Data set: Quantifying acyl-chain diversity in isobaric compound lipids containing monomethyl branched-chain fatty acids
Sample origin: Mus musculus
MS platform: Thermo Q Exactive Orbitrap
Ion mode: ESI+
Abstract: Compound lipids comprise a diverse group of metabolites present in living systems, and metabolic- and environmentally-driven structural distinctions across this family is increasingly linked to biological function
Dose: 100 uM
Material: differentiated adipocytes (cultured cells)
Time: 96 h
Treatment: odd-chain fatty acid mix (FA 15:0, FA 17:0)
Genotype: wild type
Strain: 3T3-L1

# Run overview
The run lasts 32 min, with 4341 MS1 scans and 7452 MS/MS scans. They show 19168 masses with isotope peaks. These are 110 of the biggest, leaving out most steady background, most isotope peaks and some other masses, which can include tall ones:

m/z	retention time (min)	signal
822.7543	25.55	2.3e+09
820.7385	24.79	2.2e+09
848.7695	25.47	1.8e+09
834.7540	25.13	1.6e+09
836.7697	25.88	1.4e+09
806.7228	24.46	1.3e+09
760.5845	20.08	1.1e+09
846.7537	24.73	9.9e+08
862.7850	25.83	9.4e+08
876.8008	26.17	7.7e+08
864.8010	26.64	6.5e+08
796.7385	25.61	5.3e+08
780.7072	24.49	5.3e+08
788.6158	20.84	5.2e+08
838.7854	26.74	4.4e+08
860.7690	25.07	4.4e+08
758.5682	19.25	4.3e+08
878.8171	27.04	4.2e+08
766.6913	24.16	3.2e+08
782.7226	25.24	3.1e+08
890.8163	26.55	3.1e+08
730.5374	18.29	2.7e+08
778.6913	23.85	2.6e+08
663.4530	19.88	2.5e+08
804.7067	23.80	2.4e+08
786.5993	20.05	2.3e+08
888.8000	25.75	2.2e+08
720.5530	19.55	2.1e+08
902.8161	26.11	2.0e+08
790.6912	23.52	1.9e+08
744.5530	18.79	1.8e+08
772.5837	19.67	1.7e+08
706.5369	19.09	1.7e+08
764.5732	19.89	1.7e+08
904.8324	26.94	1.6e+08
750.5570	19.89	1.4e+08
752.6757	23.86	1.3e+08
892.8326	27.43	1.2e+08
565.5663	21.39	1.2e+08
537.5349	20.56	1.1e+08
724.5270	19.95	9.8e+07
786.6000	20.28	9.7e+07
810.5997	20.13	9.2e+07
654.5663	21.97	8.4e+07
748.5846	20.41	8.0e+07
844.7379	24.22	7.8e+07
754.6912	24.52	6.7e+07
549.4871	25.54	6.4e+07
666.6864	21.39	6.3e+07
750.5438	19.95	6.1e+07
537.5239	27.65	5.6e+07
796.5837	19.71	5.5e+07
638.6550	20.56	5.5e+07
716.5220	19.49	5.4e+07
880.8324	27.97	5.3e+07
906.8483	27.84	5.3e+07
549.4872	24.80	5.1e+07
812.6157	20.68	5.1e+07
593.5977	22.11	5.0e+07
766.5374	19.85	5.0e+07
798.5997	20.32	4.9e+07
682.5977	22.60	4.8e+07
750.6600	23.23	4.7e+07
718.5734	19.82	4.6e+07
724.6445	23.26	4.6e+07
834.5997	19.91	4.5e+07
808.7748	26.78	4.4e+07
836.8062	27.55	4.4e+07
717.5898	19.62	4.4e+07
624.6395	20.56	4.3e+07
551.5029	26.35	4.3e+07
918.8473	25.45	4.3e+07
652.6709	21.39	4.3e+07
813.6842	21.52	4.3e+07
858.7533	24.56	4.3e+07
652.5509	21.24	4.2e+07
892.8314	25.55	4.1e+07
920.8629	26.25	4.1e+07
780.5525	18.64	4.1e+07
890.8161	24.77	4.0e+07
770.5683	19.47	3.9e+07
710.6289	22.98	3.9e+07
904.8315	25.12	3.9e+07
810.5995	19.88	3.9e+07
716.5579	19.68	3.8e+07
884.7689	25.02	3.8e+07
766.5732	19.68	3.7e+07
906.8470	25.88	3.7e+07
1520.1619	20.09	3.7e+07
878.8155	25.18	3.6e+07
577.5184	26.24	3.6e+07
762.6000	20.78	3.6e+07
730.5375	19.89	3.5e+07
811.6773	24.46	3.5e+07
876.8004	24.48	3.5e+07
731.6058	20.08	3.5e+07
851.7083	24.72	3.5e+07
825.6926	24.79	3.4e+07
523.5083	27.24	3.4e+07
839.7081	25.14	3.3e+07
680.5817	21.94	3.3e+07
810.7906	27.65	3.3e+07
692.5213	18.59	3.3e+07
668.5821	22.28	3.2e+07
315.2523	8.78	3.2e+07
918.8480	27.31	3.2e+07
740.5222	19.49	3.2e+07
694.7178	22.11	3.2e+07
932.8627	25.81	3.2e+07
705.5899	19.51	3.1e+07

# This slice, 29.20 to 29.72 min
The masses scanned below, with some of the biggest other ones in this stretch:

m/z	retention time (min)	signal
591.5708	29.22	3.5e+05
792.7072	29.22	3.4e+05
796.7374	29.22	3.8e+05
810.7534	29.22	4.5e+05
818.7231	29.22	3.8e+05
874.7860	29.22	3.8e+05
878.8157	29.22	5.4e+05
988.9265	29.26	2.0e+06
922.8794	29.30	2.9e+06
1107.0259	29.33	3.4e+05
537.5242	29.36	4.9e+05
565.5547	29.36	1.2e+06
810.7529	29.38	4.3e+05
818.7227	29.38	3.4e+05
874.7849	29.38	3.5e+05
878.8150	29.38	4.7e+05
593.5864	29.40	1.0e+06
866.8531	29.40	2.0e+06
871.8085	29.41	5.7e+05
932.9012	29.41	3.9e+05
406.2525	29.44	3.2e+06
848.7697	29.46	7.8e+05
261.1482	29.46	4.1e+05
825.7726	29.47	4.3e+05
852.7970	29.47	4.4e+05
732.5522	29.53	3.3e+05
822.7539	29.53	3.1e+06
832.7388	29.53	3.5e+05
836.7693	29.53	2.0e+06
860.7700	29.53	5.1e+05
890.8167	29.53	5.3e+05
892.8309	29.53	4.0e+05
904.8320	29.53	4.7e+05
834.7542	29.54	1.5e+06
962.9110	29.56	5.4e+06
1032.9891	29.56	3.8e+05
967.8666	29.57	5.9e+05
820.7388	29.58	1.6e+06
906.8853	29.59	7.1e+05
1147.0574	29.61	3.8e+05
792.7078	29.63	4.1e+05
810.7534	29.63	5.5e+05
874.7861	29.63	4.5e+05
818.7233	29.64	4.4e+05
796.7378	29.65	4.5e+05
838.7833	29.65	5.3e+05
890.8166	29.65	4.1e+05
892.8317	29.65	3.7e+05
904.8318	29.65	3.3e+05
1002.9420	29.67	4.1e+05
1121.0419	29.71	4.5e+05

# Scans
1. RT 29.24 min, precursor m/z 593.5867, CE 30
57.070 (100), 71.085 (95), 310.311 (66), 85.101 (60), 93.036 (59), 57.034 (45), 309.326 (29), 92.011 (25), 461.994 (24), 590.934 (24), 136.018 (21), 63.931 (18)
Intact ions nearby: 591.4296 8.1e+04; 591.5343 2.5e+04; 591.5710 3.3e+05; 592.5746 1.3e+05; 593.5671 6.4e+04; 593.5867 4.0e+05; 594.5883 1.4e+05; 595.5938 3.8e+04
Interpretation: Small ions: 85.101 C6H13+, 71.085 C5H11+, 57.070 C4H9+, 57.034 C3H5O+.

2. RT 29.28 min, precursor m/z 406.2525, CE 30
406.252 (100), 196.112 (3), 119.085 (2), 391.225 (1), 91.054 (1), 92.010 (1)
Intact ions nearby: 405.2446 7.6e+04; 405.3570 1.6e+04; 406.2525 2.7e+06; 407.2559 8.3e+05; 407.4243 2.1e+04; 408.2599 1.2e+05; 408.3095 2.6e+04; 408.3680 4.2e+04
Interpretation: [M+H]+ of C30H31N; best candidate, uncertain: diAMS, CC(C)(c1ccccc1)c1ccc(Nc2ccc(C(C)(C)c3ccccc3)cc2)cc1. Estimated probability 0.68.
Structure candidates for C30H31N [M+H]+, most likely first:
- 68% diAMS, CC(C)(c1ccccc1)c1ccc(Nc2ccc(C(C)(C)c3ccccc3)cc2)cc1
- 32% none of these
Assigned peaks:
- 406.252 C30H32N+ (precursor)
- 196.112 C14H14N+
- 119.085 C9H11+
- 91.054 C7H7+

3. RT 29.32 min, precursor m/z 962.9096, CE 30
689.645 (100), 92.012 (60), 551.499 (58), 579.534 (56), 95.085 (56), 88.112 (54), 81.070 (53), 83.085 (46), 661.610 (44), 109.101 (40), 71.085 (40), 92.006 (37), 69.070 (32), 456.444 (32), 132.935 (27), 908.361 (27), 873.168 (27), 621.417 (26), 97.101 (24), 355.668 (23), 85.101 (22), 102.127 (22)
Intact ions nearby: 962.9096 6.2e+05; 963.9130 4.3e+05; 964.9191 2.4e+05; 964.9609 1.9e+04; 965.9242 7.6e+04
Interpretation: Composition C61H120NO6+; not identified further. Estimated probability 0.99.
Assigned peaks:
- 689.645 C45H85O4+
- 661.610 C43H81O4+
- 579.534 C37H71O4+
- 109.101 C8H13+
- 97.101 C7H13+
- 95.085 C7H11+
- 85.101 C6H13+
- 83.085 C6H11+
- 81.070 C6H9+
- 71.085 C5H11+
- 69.070 C5H9+

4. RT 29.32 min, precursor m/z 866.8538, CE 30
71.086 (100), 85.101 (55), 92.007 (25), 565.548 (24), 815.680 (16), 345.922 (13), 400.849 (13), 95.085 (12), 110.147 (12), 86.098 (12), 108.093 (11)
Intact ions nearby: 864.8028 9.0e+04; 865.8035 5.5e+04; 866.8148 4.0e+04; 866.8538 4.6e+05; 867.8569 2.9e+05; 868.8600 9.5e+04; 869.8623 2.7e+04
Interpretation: Tentative composition C55H112NO5+. This scan alone may not settle the call. Estimated probability 0.72.
Assigned peaks:
- 95.085 C7H11+
- 85.101 C6H13+
- 71.086 C5H11+

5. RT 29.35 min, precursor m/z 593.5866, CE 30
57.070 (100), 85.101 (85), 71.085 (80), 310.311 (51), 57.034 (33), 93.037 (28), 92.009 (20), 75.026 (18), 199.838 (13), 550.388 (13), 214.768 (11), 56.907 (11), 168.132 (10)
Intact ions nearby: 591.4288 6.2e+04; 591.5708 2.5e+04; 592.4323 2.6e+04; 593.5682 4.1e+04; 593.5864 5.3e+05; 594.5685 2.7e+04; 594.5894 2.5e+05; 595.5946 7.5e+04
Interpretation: Formula candidates: C39H77O3+ 0.69. Top candidate: [M+H]+ of C39H76O3. Assuming C39H77O3+: fragments: 85.101 C6H13+, 71.085 C5H11+, 57.070 C4H9+, 57.034 C3H5O+.

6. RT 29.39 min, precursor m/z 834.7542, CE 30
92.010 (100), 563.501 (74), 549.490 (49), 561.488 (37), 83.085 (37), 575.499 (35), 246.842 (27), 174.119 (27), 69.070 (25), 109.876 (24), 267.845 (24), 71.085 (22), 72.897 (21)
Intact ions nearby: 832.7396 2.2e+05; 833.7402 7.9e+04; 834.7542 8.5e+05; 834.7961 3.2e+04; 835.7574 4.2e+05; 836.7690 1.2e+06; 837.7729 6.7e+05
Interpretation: Tentative composition C52H100NO6+.
Assigned peaks:
- 563.501 C36H67O4+
- 83.085 C6H11+
- 71.085 C5H11+
- 69.070 C5H9+

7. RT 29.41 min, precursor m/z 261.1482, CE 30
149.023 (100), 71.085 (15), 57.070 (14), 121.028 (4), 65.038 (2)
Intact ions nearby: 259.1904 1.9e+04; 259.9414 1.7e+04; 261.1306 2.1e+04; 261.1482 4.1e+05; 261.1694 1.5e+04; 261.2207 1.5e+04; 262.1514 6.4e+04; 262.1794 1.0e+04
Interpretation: Composition C16H21O3+; not identified further. Estimated probability 1.00.
Assigned peaks:
- 149.023 C8H5O3+
- 71.085 C5H11+
- 57.070 C4H9+

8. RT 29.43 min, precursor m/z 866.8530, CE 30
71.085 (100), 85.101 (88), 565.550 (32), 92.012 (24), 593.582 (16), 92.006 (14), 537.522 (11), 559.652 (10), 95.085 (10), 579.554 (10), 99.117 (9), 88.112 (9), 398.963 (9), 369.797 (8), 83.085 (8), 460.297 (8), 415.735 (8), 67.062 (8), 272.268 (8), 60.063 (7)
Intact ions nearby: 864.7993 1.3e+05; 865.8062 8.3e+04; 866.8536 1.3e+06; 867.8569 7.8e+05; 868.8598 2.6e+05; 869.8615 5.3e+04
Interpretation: Tentative composition C55H112NO5+. This scan alone may not settle the call. Estimated probability 0.72.
Assigned peaks:
- 537.522 C35H69O3+
- 99.117 C7H15+
- 95.085 C7H11+
- 85.101 C6H13+
- 83.085 C6H11+
- 71.085 C5H11+

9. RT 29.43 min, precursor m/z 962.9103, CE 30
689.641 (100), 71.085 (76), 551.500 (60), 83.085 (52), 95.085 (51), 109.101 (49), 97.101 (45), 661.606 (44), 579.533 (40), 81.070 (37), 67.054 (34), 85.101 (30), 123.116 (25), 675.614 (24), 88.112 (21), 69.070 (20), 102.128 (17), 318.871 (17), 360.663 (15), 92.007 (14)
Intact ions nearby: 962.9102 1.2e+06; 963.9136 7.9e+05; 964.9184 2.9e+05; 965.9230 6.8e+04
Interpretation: Composition C61H120NO6+; not identified further. Estimated probability 1.00.
Assigned peaks:
- 689.641 C45H85O4+
- 675.614 C43H81NO4+•
- 579.533 C37H71O4+
- 551.500 C35H67O4+
- 123.116 C9H15+
- 109.101 C8H13+
- 97.101 C7H13+
- 95.085 C7H11+
- 85.101 C6H13+
- 83.085 C6H11+
- 81.070 C6H9+
- 71.085 C5H11+
- 69.070 C5H9+
- 67.054 C5H7+

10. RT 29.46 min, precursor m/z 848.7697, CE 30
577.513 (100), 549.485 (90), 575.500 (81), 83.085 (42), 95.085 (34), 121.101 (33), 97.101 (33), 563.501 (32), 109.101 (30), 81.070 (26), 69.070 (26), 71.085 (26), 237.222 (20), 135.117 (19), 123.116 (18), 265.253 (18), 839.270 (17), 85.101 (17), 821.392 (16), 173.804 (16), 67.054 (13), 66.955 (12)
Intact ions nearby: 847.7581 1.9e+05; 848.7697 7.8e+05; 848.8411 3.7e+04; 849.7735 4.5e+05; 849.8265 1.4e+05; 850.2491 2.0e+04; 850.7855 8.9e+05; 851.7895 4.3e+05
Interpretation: Level 3: TG 50:2 | C53H98O6 | [M+NH4]+.
Assigned peaks:
- 575.500 C37H67O4+
- 563.501 C36H67O4+
- 549.485 C35H65O4+
- 265.253 C18H33O+
- 135.117 C10H15+
- 123.116 C9H15+
- 121.101 C9H13+
- 109.101 C8H13+
- 97.101 C7H13+
- 95.085 C7H11+
- 85.101 C6H13+
- 83.085 C6H11+
- 81.070 C6H9+
- 71.085 C5H11+
- 69.070 C5H9+
- 67.054 C5H7+

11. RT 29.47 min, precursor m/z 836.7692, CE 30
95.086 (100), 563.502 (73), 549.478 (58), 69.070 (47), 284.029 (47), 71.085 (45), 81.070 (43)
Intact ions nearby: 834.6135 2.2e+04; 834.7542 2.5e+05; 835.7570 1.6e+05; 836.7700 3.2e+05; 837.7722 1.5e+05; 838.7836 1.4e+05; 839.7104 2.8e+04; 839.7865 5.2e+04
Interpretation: Tentative composition C52H102NO6+.
Assigned peaks:
- 563.502 C36H67O4+
- 95.086 C7H11+
- 81.070 C6H9+
- 71.085 C5H11+
- 69.070 C5H9+

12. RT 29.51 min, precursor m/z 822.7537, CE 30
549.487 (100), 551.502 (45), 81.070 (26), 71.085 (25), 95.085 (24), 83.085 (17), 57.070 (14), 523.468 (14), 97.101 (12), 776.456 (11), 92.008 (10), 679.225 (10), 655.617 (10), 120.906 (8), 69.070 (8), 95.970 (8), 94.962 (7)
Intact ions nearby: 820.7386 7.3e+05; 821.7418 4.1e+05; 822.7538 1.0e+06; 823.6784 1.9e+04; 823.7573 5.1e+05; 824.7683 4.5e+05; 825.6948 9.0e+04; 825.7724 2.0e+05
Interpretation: Lipid: TG 48:1 (C51H96O6, [M+NH4]+).
Assigned peaks:
- 551.502 C35H67O4+
- 549.487 C35H65O4+
- 97.101 C7H13+
- 95.085 C7H11+
- 83.085 C6H11+
- 81.070 C6H9+
- 71.085 C5H11+
- 69.070 C5H9+
- 57.070 C4H9+

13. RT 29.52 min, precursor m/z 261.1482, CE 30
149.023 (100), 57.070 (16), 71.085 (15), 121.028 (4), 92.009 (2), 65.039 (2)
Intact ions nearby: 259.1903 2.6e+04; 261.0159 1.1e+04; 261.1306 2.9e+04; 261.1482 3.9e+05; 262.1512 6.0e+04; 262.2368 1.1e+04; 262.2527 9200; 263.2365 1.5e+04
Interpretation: Composition C16H21O3+; not identified further. Estimated probability 1.00. Likely class: Benzene and substituted derivatives.
Assigned peaks:
- 149.023 C8H5O3+
- 71.085 C5H11+
- 57.070 C4H9+

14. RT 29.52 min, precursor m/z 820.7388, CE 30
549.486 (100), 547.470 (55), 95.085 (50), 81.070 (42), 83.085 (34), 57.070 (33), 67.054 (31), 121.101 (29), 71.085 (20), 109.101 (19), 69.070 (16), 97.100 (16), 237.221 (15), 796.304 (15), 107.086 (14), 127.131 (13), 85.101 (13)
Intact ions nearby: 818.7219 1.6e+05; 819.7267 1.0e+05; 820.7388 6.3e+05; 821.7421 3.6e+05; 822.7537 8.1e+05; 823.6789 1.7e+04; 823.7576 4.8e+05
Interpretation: Level 3: TG 48:2 | C51H94O6 | [M+NH4]+.
Assigned peaks:
- 549.486 C35H65O4+
- 547.470 C35H63O4+
- 237.221 C16H29O+
- 121.101 C9H13+
- 109.101 C8H13+
- 107.086 C8H11+
- 97.100 C7H13+
- 95.085 C7H11+
- 85.101 C6H13+
- 83.085 C6H11+
- 81.070 C6H9+
- 71.085 C5H11+
- 69.070 C5H9+
- 67.054 C5H7+
- 57.070 C4H9+

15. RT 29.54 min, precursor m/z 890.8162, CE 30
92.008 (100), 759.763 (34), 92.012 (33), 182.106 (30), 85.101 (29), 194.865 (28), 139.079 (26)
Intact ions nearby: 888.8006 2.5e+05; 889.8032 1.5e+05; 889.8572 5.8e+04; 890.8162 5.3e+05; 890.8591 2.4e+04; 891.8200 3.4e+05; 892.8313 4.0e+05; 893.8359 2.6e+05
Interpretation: Tentative composition C56H108NO6+. Some main peaks are unassigned, so the spectrum may be mixed.

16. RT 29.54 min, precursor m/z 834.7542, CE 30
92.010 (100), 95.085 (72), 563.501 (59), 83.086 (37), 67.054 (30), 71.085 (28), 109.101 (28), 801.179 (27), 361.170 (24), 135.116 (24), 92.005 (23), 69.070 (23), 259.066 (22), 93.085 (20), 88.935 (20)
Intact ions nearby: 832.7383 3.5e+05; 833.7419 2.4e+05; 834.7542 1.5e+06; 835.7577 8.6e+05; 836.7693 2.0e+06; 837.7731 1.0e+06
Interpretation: Tentative composition C52H100NO6+.
Assigned peaks:
- 563.501 C36H67O4+
- 135.116 C10H15+
- 109.101 C8H13+
- 95.085 C7H11+
- 83.086 C6H11+
- 71.085 C5H11+
- 69.070 C5H9+
- 67.054 C5H7+

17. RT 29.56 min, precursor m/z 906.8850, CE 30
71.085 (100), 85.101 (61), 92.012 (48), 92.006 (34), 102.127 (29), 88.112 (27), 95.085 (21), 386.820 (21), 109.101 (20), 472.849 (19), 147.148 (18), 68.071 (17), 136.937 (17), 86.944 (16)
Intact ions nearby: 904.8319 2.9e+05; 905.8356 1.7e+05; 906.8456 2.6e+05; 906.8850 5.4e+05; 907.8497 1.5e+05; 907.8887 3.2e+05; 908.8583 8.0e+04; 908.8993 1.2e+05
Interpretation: Tentative composition C58H116NO5+. This scan alone may not settle the call. Estimated probability 0.75.
Assigned peaks:
- 109.101 C8H13+
- 95.085 C7H11+
- 85.101 C6H13+
- 71.085 C5H11+

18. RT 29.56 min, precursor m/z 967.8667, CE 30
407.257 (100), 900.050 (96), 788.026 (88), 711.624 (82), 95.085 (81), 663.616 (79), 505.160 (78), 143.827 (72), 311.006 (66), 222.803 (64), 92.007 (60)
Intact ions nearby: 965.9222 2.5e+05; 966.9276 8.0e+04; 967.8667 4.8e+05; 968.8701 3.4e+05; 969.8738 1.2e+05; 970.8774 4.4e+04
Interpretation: Composition C61H116NaO6+; not identified further. Another ion of the same compound would help confirm this.

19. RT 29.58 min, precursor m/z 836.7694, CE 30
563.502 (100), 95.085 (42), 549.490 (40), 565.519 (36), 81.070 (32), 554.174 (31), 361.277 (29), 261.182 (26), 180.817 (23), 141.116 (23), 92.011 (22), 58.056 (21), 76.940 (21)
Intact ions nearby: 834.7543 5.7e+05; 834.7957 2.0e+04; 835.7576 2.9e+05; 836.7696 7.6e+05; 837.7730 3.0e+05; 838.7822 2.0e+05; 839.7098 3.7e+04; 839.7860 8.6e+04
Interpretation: [M+NH4]+ of TG 49:1, C52H98O6 (rule-based lipid annotation).
Assigned peaks:
- 565.519 C36H69O4+
- 563.502 C36H67O4+
- 95.085 C7H11+
- 81.070 C6H9+

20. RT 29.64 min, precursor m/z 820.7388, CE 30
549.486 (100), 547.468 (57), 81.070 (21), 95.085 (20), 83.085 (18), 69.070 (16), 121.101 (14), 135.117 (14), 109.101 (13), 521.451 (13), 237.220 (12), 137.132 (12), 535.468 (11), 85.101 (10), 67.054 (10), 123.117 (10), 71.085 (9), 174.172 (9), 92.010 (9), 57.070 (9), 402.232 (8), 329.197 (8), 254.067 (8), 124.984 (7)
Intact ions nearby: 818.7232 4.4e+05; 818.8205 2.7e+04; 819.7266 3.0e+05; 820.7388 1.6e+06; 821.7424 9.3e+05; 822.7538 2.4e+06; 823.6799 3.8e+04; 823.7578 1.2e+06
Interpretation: Level 3: TG 48:2 | C51H94O6 | [M+NH4]+.
Assigned peaks:
- 549.486 C35H65O4+
- 237.220 C16H29O+
- 137.132 C10H17+
- 135.117 C10H15+
- 123.117 C9H15+
- 121.101 C9H13+
- 109.101 C8H13+
- 95.085 C7H11+
- 85.101 C6H13+
- 83.085 C6H11+
- 81.070 C6H9+
- 71.085 C5H11+
- 69.070 C5H9+
- 67.054 C5H7+
- 57.070 C4H9+

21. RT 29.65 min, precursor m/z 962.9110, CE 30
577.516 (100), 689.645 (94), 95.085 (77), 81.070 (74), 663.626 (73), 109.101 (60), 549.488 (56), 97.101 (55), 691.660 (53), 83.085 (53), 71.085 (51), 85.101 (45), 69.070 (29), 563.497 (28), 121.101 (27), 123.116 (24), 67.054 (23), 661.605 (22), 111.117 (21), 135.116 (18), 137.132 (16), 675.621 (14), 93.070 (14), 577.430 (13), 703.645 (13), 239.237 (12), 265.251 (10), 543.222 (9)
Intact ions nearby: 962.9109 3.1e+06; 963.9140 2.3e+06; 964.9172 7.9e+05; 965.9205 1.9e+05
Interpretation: triacylglycerol; TG 58:1; C61H116O6; [M+NH4]+.
Assigned peaks:
- 703.645 C45H85NO4+•
- 691.660 C45H87O4+
- 689.645 C45H85O4+
- 663.626 C43H83O4+
- 549.488 C35H65O4+
- 137.132 C10H17+
- 135.116 C10H15+
- 123.116 C9H15+
- 121.101 C9H13+
- 111.117 C8H15+
- 109.101 C8H13+
- 97.101 C7H13+
- 95.085 C7H11+
- 93.070 C7H9+
- 85.101 C6H13+
- 83.085 C6H11+
- 81.070 C6H9+
- 71.085 C5H11+
- 69.070 C5H9+
- 67.054 C5H7+

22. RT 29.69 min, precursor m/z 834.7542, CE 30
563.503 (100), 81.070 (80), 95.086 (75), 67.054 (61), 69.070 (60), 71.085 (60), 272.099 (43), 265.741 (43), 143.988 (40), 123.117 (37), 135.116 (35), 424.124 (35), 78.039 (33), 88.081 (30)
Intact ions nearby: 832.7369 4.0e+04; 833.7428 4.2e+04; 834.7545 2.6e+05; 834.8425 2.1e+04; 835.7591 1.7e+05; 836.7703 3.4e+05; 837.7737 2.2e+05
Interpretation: Tentative composition C52H100NO6+.
Assigned peaks:
- 563.503 C36H67O4+
- 135.116 C10H15+
- 123.117 C9H15+
- 95.086 C7H11+
- 81.070 C6H9+
- 71.085 C5H11+
- 69.070 C5H9+
- 67.054 C5H7+

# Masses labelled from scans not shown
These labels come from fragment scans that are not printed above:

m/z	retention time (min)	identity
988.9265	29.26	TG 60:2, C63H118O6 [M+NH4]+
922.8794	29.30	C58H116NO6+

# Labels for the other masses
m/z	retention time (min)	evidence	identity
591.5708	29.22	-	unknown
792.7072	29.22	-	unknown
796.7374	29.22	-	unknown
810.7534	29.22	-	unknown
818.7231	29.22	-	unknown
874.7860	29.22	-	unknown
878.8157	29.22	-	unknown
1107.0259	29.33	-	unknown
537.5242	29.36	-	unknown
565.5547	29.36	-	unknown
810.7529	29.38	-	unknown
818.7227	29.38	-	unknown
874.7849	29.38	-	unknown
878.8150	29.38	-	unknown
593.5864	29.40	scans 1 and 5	unknown
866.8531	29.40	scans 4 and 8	tentatively C55H112NO5+
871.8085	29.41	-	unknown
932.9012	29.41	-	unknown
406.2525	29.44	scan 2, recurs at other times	tentatively diAMS, C30H31N [M+H]+, usually a lab contaminant (perhaps background, or a peak's tail)
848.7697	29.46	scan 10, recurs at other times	TG 50:2, C53H98O6 [M+NH4]+ (perhaps background, or a peak's tail)
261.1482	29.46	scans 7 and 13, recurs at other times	C16H21O3+ (perhaps background, or a peak's tail)
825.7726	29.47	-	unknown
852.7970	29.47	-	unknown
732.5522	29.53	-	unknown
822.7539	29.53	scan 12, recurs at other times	TG 48:1, C51H96O6 [M+NH4]+ (perhaps background, or a peak's tail)
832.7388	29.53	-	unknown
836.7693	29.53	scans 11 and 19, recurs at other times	TG 49:1, C52H98O6 [M+NH4]+ (perhaps background, or a peak's tail)
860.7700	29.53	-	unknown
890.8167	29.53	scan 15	tentatively C56H108NO6+ (the spectrum may be mixed)
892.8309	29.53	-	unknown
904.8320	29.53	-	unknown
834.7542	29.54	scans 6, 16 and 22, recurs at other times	tentatively C52H100NO6+ (perhaps background, or a peak's tail)
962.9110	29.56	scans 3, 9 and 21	TG 58:1, C61H116O6 [M+NH4]+
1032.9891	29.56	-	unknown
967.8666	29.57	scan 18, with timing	probably [M+Na]+ of the molecule that gives 962.9110 (TG 58:1)
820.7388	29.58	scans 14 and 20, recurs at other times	TG 48:2, C51H94O6 [M+NH4]+ (perhaps background, or a peak's tail)
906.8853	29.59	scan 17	tentatively C58H116NO5+
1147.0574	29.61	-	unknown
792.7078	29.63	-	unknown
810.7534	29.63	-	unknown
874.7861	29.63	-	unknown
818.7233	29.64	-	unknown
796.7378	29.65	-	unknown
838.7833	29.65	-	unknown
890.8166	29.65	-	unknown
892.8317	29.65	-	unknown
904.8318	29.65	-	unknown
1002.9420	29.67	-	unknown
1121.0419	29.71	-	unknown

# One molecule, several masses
- At 29.56 min, 2 masses probably come from one molecule, TG 58:1 (C61H116O6): 962.9110 [M+NH4]+ and 967.8666 [M+Na]+.